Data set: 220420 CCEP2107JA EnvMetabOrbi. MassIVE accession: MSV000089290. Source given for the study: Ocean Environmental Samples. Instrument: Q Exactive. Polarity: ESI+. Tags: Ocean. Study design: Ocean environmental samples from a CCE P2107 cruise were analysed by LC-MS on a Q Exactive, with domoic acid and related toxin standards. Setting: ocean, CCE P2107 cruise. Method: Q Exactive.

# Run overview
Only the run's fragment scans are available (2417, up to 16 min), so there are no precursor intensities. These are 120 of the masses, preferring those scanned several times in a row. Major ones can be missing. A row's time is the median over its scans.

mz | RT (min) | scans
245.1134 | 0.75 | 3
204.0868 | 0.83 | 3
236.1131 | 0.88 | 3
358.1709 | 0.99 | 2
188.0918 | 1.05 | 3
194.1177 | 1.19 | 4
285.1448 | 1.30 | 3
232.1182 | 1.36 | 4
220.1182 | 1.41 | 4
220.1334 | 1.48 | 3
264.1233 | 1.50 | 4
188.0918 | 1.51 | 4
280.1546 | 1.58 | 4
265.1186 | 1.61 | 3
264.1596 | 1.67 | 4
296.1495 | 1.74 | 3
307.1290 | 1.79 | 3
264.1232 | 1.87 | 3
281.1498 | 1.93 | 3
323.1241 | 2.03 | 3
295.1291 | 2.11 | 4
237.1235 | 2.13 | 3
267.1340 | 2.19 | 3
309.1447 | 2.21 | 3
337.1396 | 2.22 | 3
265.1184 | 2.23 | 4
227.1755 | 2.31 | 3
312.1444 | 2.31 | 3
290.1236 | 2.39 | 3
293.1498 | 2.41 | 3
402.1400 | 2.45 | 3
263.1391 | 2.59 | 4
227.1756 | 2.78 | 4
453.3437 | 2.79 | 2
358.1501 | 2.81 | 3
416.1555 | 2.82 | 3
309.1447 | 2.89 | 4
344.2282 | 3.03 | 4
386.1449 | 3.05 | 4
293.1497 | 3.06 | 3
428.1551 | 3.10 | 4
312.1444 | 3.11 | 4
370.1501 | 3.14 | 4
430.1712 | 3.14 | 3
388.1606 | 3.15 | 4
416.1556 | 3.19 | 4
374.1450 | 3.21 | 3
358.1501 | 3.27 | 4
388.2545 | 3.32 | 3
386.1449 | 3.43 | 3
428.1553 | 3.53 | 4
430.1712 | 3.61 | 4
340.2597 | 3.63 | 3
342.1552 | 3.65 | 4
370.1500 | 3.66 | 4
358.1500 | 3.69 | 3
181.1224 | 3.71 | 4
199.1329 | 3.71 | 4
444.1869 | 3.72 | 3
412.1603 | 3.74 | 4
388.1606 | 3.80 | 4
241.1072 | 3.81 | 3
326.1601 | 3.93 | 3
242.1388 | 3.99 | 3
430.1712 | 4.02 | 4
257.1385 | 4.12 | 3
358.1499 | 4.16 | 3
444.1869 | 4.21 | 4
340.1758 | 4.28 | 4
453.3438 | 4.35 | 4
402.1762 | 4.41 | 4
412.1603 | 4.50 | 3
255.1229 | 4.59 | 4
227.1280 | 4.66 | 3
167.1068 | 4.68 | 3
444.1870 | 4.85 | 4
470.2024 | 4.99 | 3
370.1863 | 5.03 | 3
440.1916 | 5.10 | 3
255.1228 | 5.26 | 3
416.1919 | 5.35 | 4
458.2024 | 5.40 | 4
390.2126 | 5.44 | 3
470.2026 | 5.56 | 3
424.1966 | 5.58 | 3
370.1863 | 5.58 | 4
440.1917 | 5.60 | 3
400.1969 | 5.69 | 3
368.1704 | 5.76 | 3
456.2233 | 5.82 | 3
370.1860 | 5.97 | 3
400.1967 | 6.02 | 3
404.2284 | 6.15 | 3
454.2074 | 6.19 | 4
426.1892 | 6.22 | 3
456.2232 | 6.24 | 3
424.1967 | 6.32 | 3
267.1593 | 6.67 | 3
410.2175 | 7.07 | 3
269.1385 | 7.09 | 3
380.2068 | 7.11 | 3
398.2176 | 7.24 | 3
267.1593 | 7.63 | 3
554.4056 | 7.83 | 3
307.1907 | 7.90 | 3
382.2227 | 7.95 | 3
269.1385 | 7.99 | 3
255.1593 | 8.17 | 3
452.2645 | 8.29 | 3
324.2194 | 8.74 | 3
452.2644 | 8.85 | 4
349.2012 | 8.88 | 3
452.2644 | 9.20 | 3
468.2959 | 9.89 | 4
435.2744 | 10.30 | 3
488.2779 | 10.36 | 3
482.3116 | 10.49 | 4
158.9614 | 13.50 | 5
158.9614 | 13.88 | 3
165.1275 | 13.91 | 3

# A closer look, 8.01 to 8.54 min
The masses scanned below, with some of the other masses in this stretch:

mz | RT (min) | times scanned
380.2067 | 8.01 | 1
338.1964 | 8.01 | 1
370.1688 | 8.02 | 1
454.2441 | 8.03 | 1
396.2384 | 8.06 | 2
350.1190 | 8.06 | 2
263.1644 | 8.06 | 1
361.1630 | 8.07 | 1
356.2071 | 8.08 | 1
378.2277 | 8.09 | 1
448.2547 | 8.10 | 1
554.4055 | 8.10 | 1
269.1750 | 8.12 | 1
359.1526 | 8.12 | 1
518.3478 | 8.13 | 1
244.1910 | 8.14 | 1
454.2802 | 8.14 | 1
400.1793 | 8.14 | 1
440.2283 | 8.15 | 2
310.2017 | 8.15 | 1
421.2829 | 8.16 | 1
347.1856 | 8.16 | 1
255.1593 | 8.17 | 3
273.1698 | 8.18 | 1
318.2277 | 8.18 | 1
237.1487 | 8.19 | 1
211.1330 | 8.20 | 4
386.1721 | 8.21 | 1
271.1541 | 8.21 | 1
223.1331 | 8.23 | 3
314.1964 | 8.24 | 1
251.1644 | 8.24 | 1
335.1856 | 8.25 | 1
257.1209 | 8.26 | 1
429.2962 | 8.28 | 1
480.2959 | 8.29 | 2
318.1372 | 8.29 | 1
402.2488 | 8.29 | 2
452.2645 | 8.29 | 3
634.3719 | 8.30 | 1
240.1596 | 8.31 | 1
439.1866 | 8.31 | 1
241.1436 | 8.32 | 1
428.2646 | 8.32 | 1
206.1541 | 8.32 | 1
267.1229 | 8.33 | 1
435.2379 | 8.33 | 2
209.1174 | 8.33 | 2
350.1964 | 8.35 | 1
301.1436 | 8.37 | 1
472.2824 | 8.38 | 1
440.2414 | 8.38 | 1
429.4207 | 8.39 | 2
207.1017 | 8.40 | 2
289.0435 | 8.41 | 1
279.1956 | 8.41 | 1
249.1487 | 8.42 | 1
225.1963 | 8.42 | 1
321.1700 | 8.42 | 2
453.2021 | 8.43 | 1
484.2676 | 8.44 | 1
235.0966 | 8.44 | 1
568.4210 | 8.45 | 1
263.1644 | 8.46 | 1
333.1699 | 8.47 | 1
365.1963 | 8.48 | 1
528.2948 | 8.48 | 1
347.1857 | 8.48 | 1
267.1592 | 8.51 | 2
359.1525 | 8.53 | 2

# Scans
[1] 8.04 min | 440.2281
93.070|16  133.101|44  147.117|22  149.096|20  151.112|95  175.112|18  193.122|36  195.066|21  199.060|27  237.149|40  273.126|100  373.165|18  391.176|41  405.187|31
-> Ion C22H34NO8+, likely [M+NH4]+ of C22H30O8; structure open.
Assigned peaks: 93.070 = C7H9+; 147.117 = C11H15+; 151.112 = C10H15O+; 175.112 = C12H15O+; 193.122 = C12H17O2+; 195.066 = C10H11O4+; 199.060 = C9H11O5+; 237.149 = C14H21O3+; 373.165 = C21H25O6+; 391.176 = C21H27O7+

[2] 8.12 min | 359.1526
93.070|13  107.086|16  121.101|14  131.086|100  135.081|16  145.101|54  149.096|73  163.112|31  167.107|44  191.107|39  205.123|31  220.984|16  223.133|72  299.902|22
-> Ion C17H27O6S+, likely [M+H]+ of C17H26O6S; structure open.
Assigned peaks: 93.070 = C7H9+; 107.086 = C8H11+; 135.081 = C9H11O+; 163.112 = C11H15O+ (loss of C6H12O5S); 167.107 = C10H15O2+ (loss of C7H12O4S); 191.107 = C12H15O2+ (loss of C5H12O4S); 205.123 = C13H17O2+ (loss of C4H10O4S); 223.133 = C13H19O3+ (loss of C4H8O3S)

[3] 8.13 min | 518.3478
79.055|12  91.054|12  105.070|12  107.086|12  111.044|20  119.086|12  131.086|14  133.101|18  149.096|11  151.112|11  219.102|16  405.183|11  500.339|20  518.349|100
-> Ion formula C30H48NO6+; adduct and structure open.
Assigned peaks: 79.055 = C6H7+; 91.054 = C7H7+; 105.070 = C8H9+; 107.086 = C8H11+; 111.044 = C6H7O2+; 119.086 = C9H11+; 151.112 = C10H15O+; 219.102 = C13H15O3+; 500.339 = C30H46NO5+ (loss of H2O); 518.349 = C30H48NO6+ precursor

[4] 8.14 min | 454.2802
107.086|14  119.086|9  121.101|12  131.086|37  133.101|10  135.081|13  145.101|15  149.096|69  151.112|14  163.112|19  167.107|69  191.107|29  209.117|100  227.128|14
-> Ion C24H40NO7+, likely [M+NH4]+ of C24H36O7; structure open.
Assigned peaks: 107.086 = C8H11+; 119.086 = C9H11+; 135.081 = C9H11O+; 151.112 = C10H15O+; 163.112 = C11H15O+; 167.107 = C10H15O2+; 191.107 = C12H15O2+; 209.117 = C12H17O3+; 227.128 = C12H19O4+

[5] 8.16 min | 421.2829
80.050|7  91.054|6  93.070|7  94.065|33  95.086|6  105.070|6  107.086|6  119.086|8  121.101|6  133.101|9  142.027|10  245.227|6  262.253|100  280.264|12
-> Ion C20H42N2O5P+, likely [M+H]+ of C20H41N2O5P; structure open. Class: Organic phosphoric acids and derivatives.
Assigned peaks: 80.050 = C5H6N+; 91.054 = C7H7+; 93.070 = C7H9+; 94.065 = C6H8N+; 95.086 = C7H11+; 105.070 = C8H9+; 107.086 = C8H11+; 119.086 = C9H11+; 142.027 = C2H9NO4P+; 245.227 = C18H29+; 262.253 = C18H32N+; 280.264 = C18H34NO+ (loss of C2H8NO4P)
Candidates for C20H41N2O5P [M+H]+, with the chance of each: CCCCCCCCCC=CCCC=CC(O)C(N)COP(=O)(O)OCCN (in silico), p=16%; other, p=84%

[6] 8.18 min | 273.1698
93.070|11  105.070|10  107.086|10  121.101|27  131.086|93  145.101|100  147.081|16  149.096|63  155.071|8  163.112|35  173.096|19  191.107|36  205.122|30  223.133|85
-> Ion C14H25O5+, likely [M+H]+ of C14H24O5; structure open.
Assigned peaks: 93.070 = C7H9+ (loss of C7H16O5); 105.070 = C8H9+; 107.086 = C8H11+ (loss of C6H14O5); 147.081 = C10H11O+; 155.071 = C8H11O3+ (loss of C6H14O2); 163.112 = C11H15O+; 173.096 = C12H13O+; 191.107 = C12H15O2+; 205.122 = C13H17O2+; 223.133 = C13H19O3+

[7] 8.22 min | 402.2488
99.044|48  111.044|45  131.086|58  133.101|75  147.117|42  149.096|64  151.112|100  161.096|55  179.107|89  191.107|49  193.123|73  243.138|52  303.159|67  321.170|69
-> Ion C20H36NO7+, likely [M+NH4]+ of C20H32O7; structure open.
Assigned peaks: 99.044 = C5H7O2+; 111.044 = C6H7O2+; 147.117 = C11H15+; 151.112 = C10H15O+; 161.096 = C11H13O+; 179.107 = C11H15O2+; 191.107 = C12H15O2+; 193.123 = C12H17O2+; 303.159 = C18H23O4+; 321.170 = C18H25O5+

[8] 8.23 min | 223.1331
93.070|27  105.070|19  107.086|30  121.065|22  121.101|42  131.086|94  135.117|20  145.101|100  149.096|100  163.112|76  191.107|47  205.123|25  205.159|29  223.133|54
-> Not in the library, but it fragments like Methyl jasmonate (CCC=CCC1C(=O)CCC1CC(=O)OC) offset by -2.0157 = -H2. Likely C13H18O3, observed as [M+H]+. Reads as two fewer hydrogens (one more ring or double bond). Treat the relationship as a lead only.
Assigned peaks: 93.070 = C7H9+ (loss of C6H10O3); 105.070 = C8H9+ (loss of C5H10O3); 107.086 = C8H11+ (loss of C5H8O3); 121.065 = C8H9O+ (loss of C5H10O2); 163.112 = C11H15O+ (loss of C2H4O2); 191.107 = C12H15O2+ (loss of CH4O); 205.123 = C13H17O2+ (loss of H2O); 223.133 = C13H19O3+ precursor

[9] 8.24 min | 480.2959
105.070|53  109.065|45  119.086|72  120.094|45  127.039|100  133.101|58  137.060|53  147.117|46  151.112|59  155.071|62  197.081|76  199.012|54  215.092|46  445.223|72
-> Ion formula C26H42NO7+; adduct and structure open.
Assigned peaks: 105.070 = C8H9+; 109.065 = C7H9O+; 119.086 = C9H11+; 120.094 = C9H12+•; 127.039 = C6H7O3+; 137.060 = C8H9O2+; 147.117 = C11H15+; 151.112 = C10H15O+; 155.071 = C8H11O3+; 197.081 = C10H13O4+; 199.012 = C7H5NO6+•; 215.092 = C10H15O5+

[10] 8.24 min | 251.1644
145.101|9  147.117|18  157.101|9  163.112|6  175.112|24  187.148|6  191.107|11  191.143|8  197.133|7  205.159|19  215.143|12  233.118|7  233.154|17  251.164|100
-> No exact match. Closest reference: Damsin, C=C1C(=O)OC2C1CCC(C)C1CCC(=O)C12C ([M+H]+ 249.1485), shifted by +2.0157 (+H2). So [M+H]+ of C15H22O3. Suggests two more hydrogens (a reduced form). The scaffold is a hypothesis.
Assigned peaks: 147.117 = C11H15+ (loss of C4H8O3); 157.101 = C12H13+; 163.112 = C11H15O+ (loss of C4H8O2); 175.112 = C12H15O+ (loss of C3H8O2); 187.148 = C14H19+ (loss of CH2O2 + H2O); 191.107 = C12H15O2+ (loss of C3H8O); 191.143 = C13H19O+ (loss of C2H4O2); 197.133 = C15H17+ (loss of 3 H2O); 205.159 = C14H21O+ (loss of CH2O2); 215.143 = C15H19O+ (loss of 2 H2O); 233.154 = C15H21O2+ (loss of H2O); 251.164 = C15H23O3+ precursor

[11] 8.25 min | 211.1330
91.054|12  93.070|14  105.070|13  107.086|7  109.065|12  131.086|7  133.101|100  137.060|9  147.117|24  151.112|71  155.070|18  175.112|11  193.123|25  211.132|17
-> C12H18O3, seen as [M+H]+. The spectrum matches Jasmonic acid, CCC=CCC1C(=O)CCC1CC(=O)O (MSI level 2).
Assigned peaks: 91.054 = C7H7+ (loss of C5H12O3); 93.070 = C7H9+ (loss of C5H10O3); 105.070 = C8H9+ (loss of C4H10O3); 107.086 = C8H11+ (loss of C4H8O3); 109.065 = C7H9O+ (loss of C5H10O2); 137.060 = C8H9O2+ (loss of C4H10O); 147.117 = C11H15+ (loss of CH2O2 + H2O); 151.112 = C10H15O+ from *C1CCC(=O)C1CC=CCC; 155.070 = C8H11O3+ from *CC1C(=O)CCC1CC(=O)O; 175.112 = C12H15O+ (loss of 2 H2O); 193.123 = C12H17O2+ (loss of H2O); 211.132 = C12H19O3+ precursor

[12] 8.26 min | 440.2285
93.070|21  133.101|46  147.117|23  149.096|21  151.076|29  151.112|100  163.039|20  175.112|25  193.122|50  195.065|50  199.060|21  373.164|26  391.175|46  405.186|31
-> Ion C22H34NO8+, likely [M+NH4]+ of C22H30O8; structure open.
Assigned peaks: 93.070 = C7H9+; 147.117 = C11H15+; 151.076 = C9H11O2+; 151.112 = C10H15O+; 163.039 = C9H7O3+; 175.112 = C12H15O+; 193.122 = C12H17O2+; 195.065 = C10H11O4+; 199.060 = C9H11O5+; 373.164 = C21H25O6+; 391.175 = C21H27O7+

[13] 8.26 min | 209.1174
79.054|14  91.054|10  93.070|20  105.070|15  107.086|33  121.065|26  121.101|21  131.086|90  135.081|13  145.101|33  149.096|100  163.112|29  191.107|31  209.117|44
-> Ion formula C12H17O3+; adduct and structure open.
Assigned peaks: 79.054 = C6H7+ (loss of C6H10O3); 91.054 = C7H7+ (loss of C5H10O3); 93.070 = C7H9+ (loss of C5H8O3); 105.070 = C8H9+ (loss of C4H8O3); 107.086 = C8H11+ (loss of C4H6O3); 121.065 = C8H9O+ (loss of C4H8O2); 135.081 = C9H11O+ (loss of C3H6O2); 163.112 = C11H15O+ (loss of CH2O2); 191.107 = C12H15O2+ (loss of H2O); 209.117 = C12H17O3+ precursor

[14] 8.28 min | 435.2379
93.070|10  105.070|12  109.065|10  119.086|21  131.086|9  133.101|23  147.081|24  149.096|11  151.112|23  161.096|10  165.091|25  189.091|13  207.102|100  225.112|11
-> Ion formula C24H35O7+; adduct and structure open.
Assigned peaks: 93.070 = C7H9+; 105.070 = C8H9+; 109.065 = C7H9O+; 119.086 = C9H11+; 147.081 = C10H11O+; 151.112 = C10H15O+; 161.096 = C11H13O+; 165.091 = C10H13O2+; 189.091 = C12H13O2+; 207.102 = C12H15O3+; 225.112 = C12H17O4+

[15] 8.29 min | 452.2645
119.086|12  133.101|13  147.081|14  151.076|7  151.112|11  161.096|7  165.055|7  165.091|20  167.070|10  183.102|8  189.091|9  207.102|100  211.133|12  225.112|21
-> Ion C24H38NO7+, likely [M+NH4]+ of C24H34O7; structure open.
Assigned peaks: 119.086 = C9H11+; 147.081 = C10H11O+; 151.076 = C9H11O2+; 151.112 = C10H15O+; 161.096 = C11H13O+; 165.055 = C9H9O3+; 165.091 = C10H13O2+; 167.070 = C9H11O3+; 183.102 = C10H15O3+; 189.091 = C12H13O2+; 207.102 = C12H15O3+; 211.133 = C12H19O3+; 225.112 = C12H17O4+

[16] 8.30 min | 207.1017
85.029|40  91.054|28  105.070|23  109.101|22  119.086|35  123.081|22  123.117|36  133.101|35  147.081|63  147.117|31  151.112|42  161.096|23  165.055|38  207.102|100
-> Ion formula C12H15O3+; adduct and structure open.
Assigned peaks: 85.029 = C4H5O2+ (loss of C8H10O); 91.054 = C7H7+ (loss of C5H8O3); 105.070 = C8H9+ (loss of C4H6O3); 109.101 = C8H13+ (loss of C4H2O3); 119.086 = C9H11+ (loss of C3H4O3); 123.081 = C8H11O+ (loss of C4H4O2); 123.117 = C9H15+ (loss of C3O3); 147.081 = C10H11O+ (loss of C2H4O2); 151.112 = C10H15O+ (loss of C2O2); 161.096 = C11H13O+ (loss of CH2O2); 165.055 = C9H9O3+ (loss of C3H6); 207.102 = C12H15O3+ precursor

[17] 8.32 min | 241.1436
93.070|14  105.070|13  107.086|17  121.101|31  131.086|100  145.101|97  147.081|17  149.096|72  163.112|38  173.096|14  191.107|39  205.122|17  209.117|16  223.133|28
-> Level 3: related to the [M+H]+ ion of 12-hydroxyjasmonic acid, O=C(O)CC1CCC(=O)C1CC=CCCO, with +CH2 (+14.0157 Da). Likely C13H20O4, observed as [M+H]+. Likely change: one more CH2 (methylated form or homolog). The link is tentative.
Assigned peaks: 93.070 = C7H9+ (loss of C6H12O4); 105.070 = C8H9+ (loss of C5H12O4); 107.086 = C8H11+ (loss of C5H10O4); 147.081 = C10H11O+; 163.112 = C11H15O+ (loss of C2H6O3); 173.096 = C12H13O+; 191.107 = C12H15O2+; 205.122 = C13H17O2+ (loss of 2 H2O); 209.117 = C12H17O3+ (loss of CH4O); 223.133 = C13H19O3+ (loss of H2O)

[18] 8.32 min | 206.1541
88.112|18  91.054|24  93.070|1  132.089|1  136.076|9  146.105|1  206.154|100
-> Ion C13H20NO+, likely [M+H]+ of C13H19NO; structure open. Class: Benzene and substituted derivatives.
Assigned peaks: 88.112 = C5H14N+ (loss of C8H6O); 91.054 = C7H7+ (loss of C6H13NO); 93.070 = C7H9+ (loss of C6H11NO); 136.076 = C8H10NO+ (loss of C5H10); 206.154 = C13H20NO+ precursor
Candidates for C13H19NO [M+H]+, with the chance of each: N-pentyl-2-phenylacetamide, CCCCCNC(=O)Cc1ccccc1, p=9%; N-(2-methylbutyl)-2-phenylacetamide, CCC(C)CNC(=O)Cc1ccccc1, p=7%; other, p=84%

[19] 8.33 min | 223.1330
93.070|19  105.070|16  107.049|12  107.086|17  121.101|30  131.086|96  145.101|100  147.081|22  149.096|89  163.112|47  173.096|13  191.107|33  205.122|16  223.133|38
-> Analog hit: Methyl jasmonate | CCC=CCC1C(=O)CCC1CC(=O)OC | [M+H]+ | delta -2.0157 | -H2. Likely C13H18O3, observed as [M+H]+. Suggests two fewer hydrogens (one more ring or double bond). Treat the relationship as a lead only.
Assigned peaks: 93.070 = C7H9+ (loss of C6H10O3); 105.070 = C8H9+ (loss of C5H10O3); 107.049 = C7H7O+ (loss of C6H12O2); 107.086 = C8H11+ (loss of C5H8O3); 147.081 = C10H11O+ (loss of C3H8O2); 163.112 = C11H15O+ (loss of C2H4O2); 173.096 = C12H13O+; 191.107 = C12H15O2+ (loss of CH4O); 205.122 = C13H17O2+ (loss of H2O); 223.133 = C13H19O3+ precursor

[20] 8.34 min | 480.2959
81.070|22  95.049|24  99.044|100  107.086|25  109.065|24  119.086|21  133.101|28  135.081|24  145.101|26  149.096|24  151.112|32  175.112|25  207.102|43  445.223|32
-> Ion C26H42NO7+, likely [M+NH4]+ of C26H38O7; structure open.
Assigned peaks: 81.070 = C6H9+; 95.049 = C6H7O+; 99.044 = C5H7O2+; 107.086 = C8H11+; 109.065 = C7H9O+; 119.086 = C9H11+; 135.081 = C9H11O+; 151.112 = C10H15O+; 175.112 = C12H15O+; 207.102 = C12H15O3+

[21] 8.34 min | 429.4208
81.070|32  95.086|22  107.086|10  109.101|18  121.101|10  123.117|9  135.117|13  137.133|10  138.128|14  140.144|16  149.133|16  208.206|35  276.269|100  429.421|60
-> [M+H]+ of C29H52N2; a weak lead is CC(C)=CCNCCCCN(CC=C(C)C)CC1C(C)=CCC2C(C)(C)CCCC12C or something close to it.
Assigned peaks: 81.070 = C6H9+; 95.086 = C7H11+; 107.086 = C8H11+; 109.101 = C8H13+; 123.117 = C9H15+; 135.117 = C10H15+; 137.133 = C10H17+; 138.128 = C9H16N+; 140.144 = C9H18N+; 149.133 = C11H17+; 208.206 = C14H26N+; 276.269 = C19H34N+ (loss of C10H19N); 429.421 = C29H53N2+ precursor
Candidates for C29H52N2 [M+H]+, with the chance of each: CC(C)=CCNCCCCN(CC=C(C)C)CC1C(C)=CCC2C(C)(C)CCCC12C, p=19%; CC(C)=CCCC(C)=CCCC(C)=CCNCCCCNCC=C(C)CCC=C(C)C (in silico), p=10%; other, p=71%

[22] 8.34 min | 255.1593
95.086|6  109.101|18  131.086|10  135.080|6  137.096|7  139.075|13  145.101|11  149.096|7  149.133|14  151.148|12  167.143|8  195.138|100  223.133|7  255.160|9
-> Appears at about the same time as scan 6, and the two masses fit one molecule, C14H24O5, as [M+H]+ there and [M+H-H2O]+ here. The ion is then C14H23O4+.
Assigned peaks: 95.086 = C7H11+ (loss of C7H12O4); 109.101 = C8H13+ (loss of C6H10O4); 135.080 = C9H11O+ (loss of C5H12O3); 137.096 = C9H13O+ (loss of C5H10O3); 139.075 = C8H11O2+ (loss of C6H12O2); 149.133 = C11H17+ (loss of C3H6O4); 151.148 = C11H19+ (loss of C3H4O4); 167.143 = C11H19O+ (loss of C3H4O3); 195.138 = C12H19O2+ (loss of C2H4O2); 223.133 = C13H19O3+ (loss of CH4O); 255.160 = C14H23O4+ precursor

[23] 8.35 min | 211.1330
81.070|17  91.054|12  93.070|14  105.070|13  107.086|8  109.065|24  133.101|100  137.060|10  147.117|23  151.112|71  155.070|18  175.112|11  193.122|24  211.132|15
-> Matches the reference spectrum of Jasmonic acid. Formula C12H18O3, ion [M+H]+, structure O=C(O)CC1CCC(=O)C1CC=CCC.
Assigned peaks: 81.070 = C6H9+ (loss of C6H10O3); 91.054 = C7H7+ (loss of C5H12O3); 93.070 = C7H9+ (loss of C5H10O3); 105.070 = C8H9+ (loss of C4H10O3); 107.086 = C8H11+ (loss of C4H8O3); 109.065 = C7H9O+ (loss of C5H10O2); 137.060 = C8H9O2+ (loss of C4H10O); 147.117 = C11H15+ (loss of CH2O2 + H2O); 151.112 = C10H15O+ from *C1CCC(=O)C1CC=CCC; 155.070 = C8H11O3+ from *CC1C(=O)CCC1CC(=O)O; 175.112 = C12H15O+ (loss of 2 H2O); 193.122 = C12H17O2+ (loss of H2O); 211.132 = C12H19O3+ precursor

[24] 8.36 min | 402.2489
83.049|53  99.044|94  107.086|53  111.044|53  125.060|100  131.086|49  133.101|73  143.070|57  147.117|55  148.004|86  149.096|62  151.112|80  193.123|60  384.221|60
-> Ion C20H36NO7+, likely [M+NH4]+ of C20H32O7; structure open.
Assigned peaks: 83.049 = C5H7O+; 99.044 = C5H7O2+; 107.086 = C8H11+; 111.044 = C6H7O2+; 125.060 = C7H9O2+; 143.070 = C7H11O3+; 147.117 = C11H15+; 151.112 = C10H15O+; 193.123 = C12H17O2+

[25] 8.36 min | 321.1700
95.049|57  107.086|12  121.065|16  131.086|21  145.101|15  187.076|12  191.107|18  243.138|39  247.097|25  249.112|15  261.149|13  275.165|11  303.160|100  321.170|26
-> Ion C18H25O5+, likely [M+H]+ of C18H24O5; structure open.
Assigned peaks: 95.049 = C6H7O+; 107.086 = C8H11+; 121.065 = C8H9O+; 187.076 = C12H11O2+ (loss of C6H14O3); 191.107 = C12H15O2+ (loss of C6H10O3); 243.138 = C16H19O2+ (loss of C2H6O3); 247.097 = C14H15O4+ (loss of C4H10O); 249.112 = C14H17O4+ (loss of C4H8O); 261.149 = C16H21O3+ (loss of C2H4O2); 275.165 = C17H23O3+ (loss of CH2O2); 303.160 = C18H23O4+ (loss of H2O); 321.170 = C18H25O5+ precursor

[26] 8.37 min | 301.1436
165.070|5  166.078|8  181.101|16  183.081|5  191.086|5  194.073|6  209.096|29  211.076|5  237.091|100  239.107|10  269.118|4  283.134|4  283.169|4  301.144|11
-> Ion formula C18H21O4+; adduct and structure open.
Assigned peaks: 165.070 = C13H9+ (loss of C5H12O4); 181.101 = C14H13+ (loss of C4H8O4); 183.081 = C13H11O+ (loss of C5H10O3); 191.086 = C15H11+; 209.096 = C15H13O+ (loss of C3H8O3); 211.076 = C14H11O2+ (loss of C4H10O2); 237.091 = C16H13O2+; 239.107 = C16H15O2+ (loss of C2H6O2); 269.118 = C17H17O3+ (loss of CH4O); 301.144 = C18H21O4+ precursor

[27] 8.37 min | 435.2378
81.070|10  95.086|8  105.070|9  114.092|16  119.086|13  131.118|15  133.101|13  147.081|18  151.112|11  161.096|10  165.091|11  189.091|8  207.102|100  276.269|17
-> Ion formula C24H35O7+; adduct and structure open.
Assigned peaks: 81.070 = C6H9+; 95.086 = C7H11+; 105.070 = C8H9+; 119.086 = C9H11+; 147.081 = C10H11O+; 151.112 = C10H15O+; 161.096 = C11H13O+; 165.091 = C10H13O2+; 189.091 = C12H13O2+; 207.102 = C12H15O3+

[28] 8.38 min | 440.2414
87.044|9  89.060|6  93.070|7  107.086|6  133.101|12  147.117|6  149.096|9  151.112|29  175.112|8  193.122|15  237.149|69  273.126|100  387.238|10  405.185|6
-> Fragments with one fitting formula: 151.112 C10H15O+, 147.117 C11H15+, 107.086 C8H11+, 93.070 C7H9+, 89.060 C4H9O2+, 87.044 C4H7O2+.

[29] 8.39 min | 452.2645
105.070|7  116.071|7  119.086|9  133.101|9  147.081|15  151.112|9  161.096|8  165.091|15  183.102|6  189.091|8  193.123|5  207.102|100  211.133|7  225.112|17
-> Ion C24H38NO7+, likely [M+NH4]+ of C24H34O7; structure open.
Assigned peaks: 105.070 = C8H9+; 119.086 = C9H11+; 147.081 = C10H11O+; 151.112 = C10H15O+; 161.096 = C11H13O+; 165.091 = C10H13O2+; 183.102 = C10H15O3+; 189.091 = C12H13O2+; 193.123 = C12H17O2+; 207.102 = C12H15O3+; 211.133 = C12H19O3+; 225.112 = C12H17O4+

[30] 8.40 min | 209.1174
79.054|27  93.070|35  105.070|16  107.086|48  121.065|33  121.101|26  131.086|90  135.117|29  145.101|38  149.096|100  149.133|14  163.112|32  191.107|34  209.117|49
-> Ion formula C12H17O3+; adduct and structure open.
Assigned peaks: 79.054 = C6H7+ (loss of C6H10O3); 93.070 = C7H9+ (loss of C5H8O3); 105.070 = C8H9+ (loss of C4H8O3); 107.086 = C8H11+ (loss of C4H6O3); 121.065 = C8H9O+ (loss of C4H8O2); 135.117 = C10H15+ (loss of C2H2O3); 163.112 = C11H15O+ (loss of CH2O2); 191.107 = C12H15O2+ (loss of H2O); 209.117 = C12H17O3+ precursor

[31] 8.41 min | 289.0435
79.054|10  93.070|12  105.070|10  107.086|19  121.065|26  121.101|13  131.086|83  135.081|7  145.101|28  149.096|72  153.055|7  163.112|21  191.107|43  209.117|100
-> Ion C12H18BrO3+, likely [M+H]+ of C12H17BrO3; structure open.
Assigned peaks: 79.054 = C6H7+; 93.070 = C7H9+ (loss of C5H9BrO3); 105.070 = C8H9+ (loss of C4H9BrO3); 107.086 = C8H11+ (loss of C4H7BrO3); 121.065 = C8H9O+ (loss of C4H9BrO2); 135.081 = C9H11O+ (loss of C3H7BrO2); 153.055 = C8H9O3+ (loss of C4H9Br); 163.112 = C11H15O+ (loss of CH3BrO2); 191.107 = C12H15O2+; 209.117 = C12H17O3+ (loss of HBr)

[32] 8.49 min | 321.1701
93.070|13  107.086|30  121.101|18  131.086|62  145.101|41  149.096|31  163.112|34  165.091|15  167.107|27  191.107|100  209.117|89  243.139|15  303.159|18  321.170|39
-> Ion formula C18H25O5+; adduct and structure open.
Assigned peaks: 93.070 = C7H9+; 107.086 = C8H11+; 163.112 = C11H15O+ (loss of C7H10O4); 165.091 = C10H13O2+ (loss of C8H12O3); 167.107 = C10H15O2+ (loss of C8H10O3); 191.107 = C12H15O2+ (loss of C6H10O3); 209.117 = C12H17O3+ (loss of C6H8O2); 243.139 = C16H19O2+ (loss of C2H6O3); 303.159 = C18H23O4+ (loss of H2O); 321.170 = C18H25O5+ precursor

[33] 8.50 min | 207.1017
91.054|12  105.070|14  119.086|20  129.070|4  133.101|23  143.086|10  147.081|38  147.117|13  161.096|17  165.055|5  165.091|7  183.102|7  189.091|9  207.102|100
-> Ion formula C12H15O3+; adduct and structure open.
Assigned peaks: 91.054 = C7H7+ (loss of C5H8O3); 105.070 = C8H9+ (loss of C4H6O3); 119.086 = C9H11+ (loss of C3H4O3); 129.070 = C10H9+ (loss of C2H6O3); 143.086 = C11H11+ (loss of CH2O2 + H2O); 147.081 = C10H11O+ (loss of C2H4O2); 161.096 = C11H13O+ (loss of CH2O2); 165.055 = C9H9O3+ (loss of C3H6); 165.091 = C10H13O2+ (loss of C2H2O); 189.091 = C12H13O2+ (loss of H2O); 207.102 = C12H15O3+ precursor

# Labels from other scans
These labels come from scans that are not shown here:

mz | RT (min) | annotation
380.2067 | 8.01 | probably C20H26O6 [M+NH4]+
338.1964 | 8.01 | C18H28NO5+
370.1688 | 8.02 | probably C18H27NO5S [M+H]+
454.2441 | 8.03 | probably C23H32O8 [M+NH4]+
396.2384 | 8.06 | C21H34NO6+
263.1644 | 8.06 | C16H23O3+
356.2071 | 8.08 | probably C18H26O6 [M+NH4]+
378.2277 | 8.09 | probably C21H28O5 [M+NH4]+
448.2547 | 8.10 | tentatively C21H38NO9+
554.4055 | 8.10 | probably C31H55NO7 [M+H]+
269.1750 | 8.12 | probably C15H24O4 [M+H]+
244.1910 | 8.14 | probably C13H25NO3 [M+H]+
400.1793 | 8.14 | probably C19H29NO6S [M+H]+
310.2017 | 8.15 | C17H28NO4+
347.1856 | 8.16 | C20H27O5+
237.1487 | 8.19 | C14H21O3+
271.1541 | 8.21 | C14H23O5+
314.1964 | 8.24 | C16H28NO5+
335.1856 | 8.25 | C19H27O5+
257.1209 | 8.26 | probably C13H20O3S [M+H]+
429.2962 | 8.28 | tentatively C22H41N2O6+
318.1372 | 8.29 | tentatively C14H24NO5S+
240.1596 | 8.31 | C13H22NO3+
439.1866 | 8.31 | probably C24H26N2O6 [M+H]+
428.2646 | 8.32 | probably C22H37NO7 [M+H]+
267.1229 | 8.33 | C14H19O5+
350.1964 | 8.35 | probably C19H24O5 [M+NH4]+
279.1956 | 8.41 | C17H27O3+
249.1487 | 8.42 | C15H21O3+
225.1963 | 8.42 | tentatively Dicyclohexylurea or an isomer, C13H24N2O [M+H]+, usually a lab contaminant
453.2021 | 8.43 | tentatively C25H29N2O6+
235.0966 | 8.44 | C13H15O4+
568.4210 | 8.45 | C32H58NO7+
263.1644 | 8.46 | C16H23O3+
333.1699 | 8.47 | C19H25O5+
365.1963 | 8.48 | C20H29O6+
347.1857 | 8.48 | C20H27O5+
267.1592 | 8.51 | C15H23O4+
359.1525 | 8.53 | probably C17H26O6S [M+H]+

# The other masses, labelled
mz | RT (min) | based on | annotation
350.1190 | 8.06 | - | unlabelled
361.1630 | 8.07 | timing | probably [M+Na]+ of the molecule that gives 356.2071 (C18H26O6)
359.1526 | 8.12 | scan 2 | probably C17H26O6S [M+H]+
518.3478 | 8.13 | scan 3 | C30H48NO6+
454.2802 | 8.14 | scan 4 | probably C24H36O7 [M+NH4]+
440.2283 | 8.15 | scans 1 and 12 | probably C22H30O8 [M+NH4]+
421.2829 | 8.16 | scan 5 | probably C20H41N2O5P [M+H]+
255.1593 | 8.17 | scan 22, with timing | probably [M+H-H2O]+ of the molecule that gives 273.1698 (C14H24O5)
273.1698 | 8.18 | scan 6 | probably C14H24O5 [M+H]+
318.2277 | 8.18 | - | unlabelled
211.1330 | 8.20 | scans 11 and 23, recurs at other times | putatively Jasmonic acid, C12H18O3 [M+H]+ (perhaps background, or a peak's tail)
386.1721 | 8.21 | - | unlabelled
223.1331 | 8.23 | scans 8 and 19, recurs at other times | probably C13H18O3 [M+H]+ (perhaps background, or a peak's tail)
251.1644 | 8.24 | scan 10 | probably C15H22O3 [M+H]+
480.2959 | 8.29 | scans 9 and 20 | probably C26H38O7 [M+NH4]+
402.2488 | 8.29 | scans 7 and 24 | probably C20H32O7 [M+NH4]+
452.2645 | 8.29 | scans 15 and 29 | probably C24H34O7 [M+NH4]+
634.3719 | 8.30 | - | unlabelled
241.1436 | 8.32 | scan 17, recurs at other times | probably C13H20O4 [M+H]+ (perhaps background, or a peak's tail)
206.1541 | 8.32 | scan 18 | probably C13H19NO [M+H]+
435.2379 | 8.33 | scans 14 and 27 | C24H35O7+
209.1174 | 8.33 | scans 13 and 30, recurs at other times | C12H17O3+ (perhaps background, or a peak's tail)
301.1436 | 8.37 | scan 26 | C18H21O4+
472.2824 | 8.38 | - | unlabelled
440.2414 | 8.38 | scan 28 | unlabelled
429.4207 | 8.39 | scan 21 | tentatively CC(C)=CCNCCCCN(CC=C(C)C)CC1C(C)=CCC2C(C)(C)CCCC12C or an isomer, C29H52N2 [M+H]+
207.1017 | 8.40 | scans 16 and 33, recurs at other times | C12H15O3+ (perhaps background, or a peak's tail)
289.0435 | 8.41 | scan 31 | probably C12H17BrO3 [M+H]+
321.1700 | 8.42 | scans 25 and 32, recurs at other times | probably C18H24O5 [M+H]+ (perhaps background, or a peak's tail)
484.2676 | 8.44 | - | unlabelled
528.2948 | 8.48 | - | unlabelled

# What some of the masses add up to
- At 8.08 min, 2 masses probably come from one molecule, C18H26O6: 356.2071 [M+NH4]+ and 361.1630 [M+Na]+.
- At 8.18 min, 2 masses probably come from one molecule, C14H24O5: 273.1698 [M+H]+ and 255.1593 [M+H-H2O]+.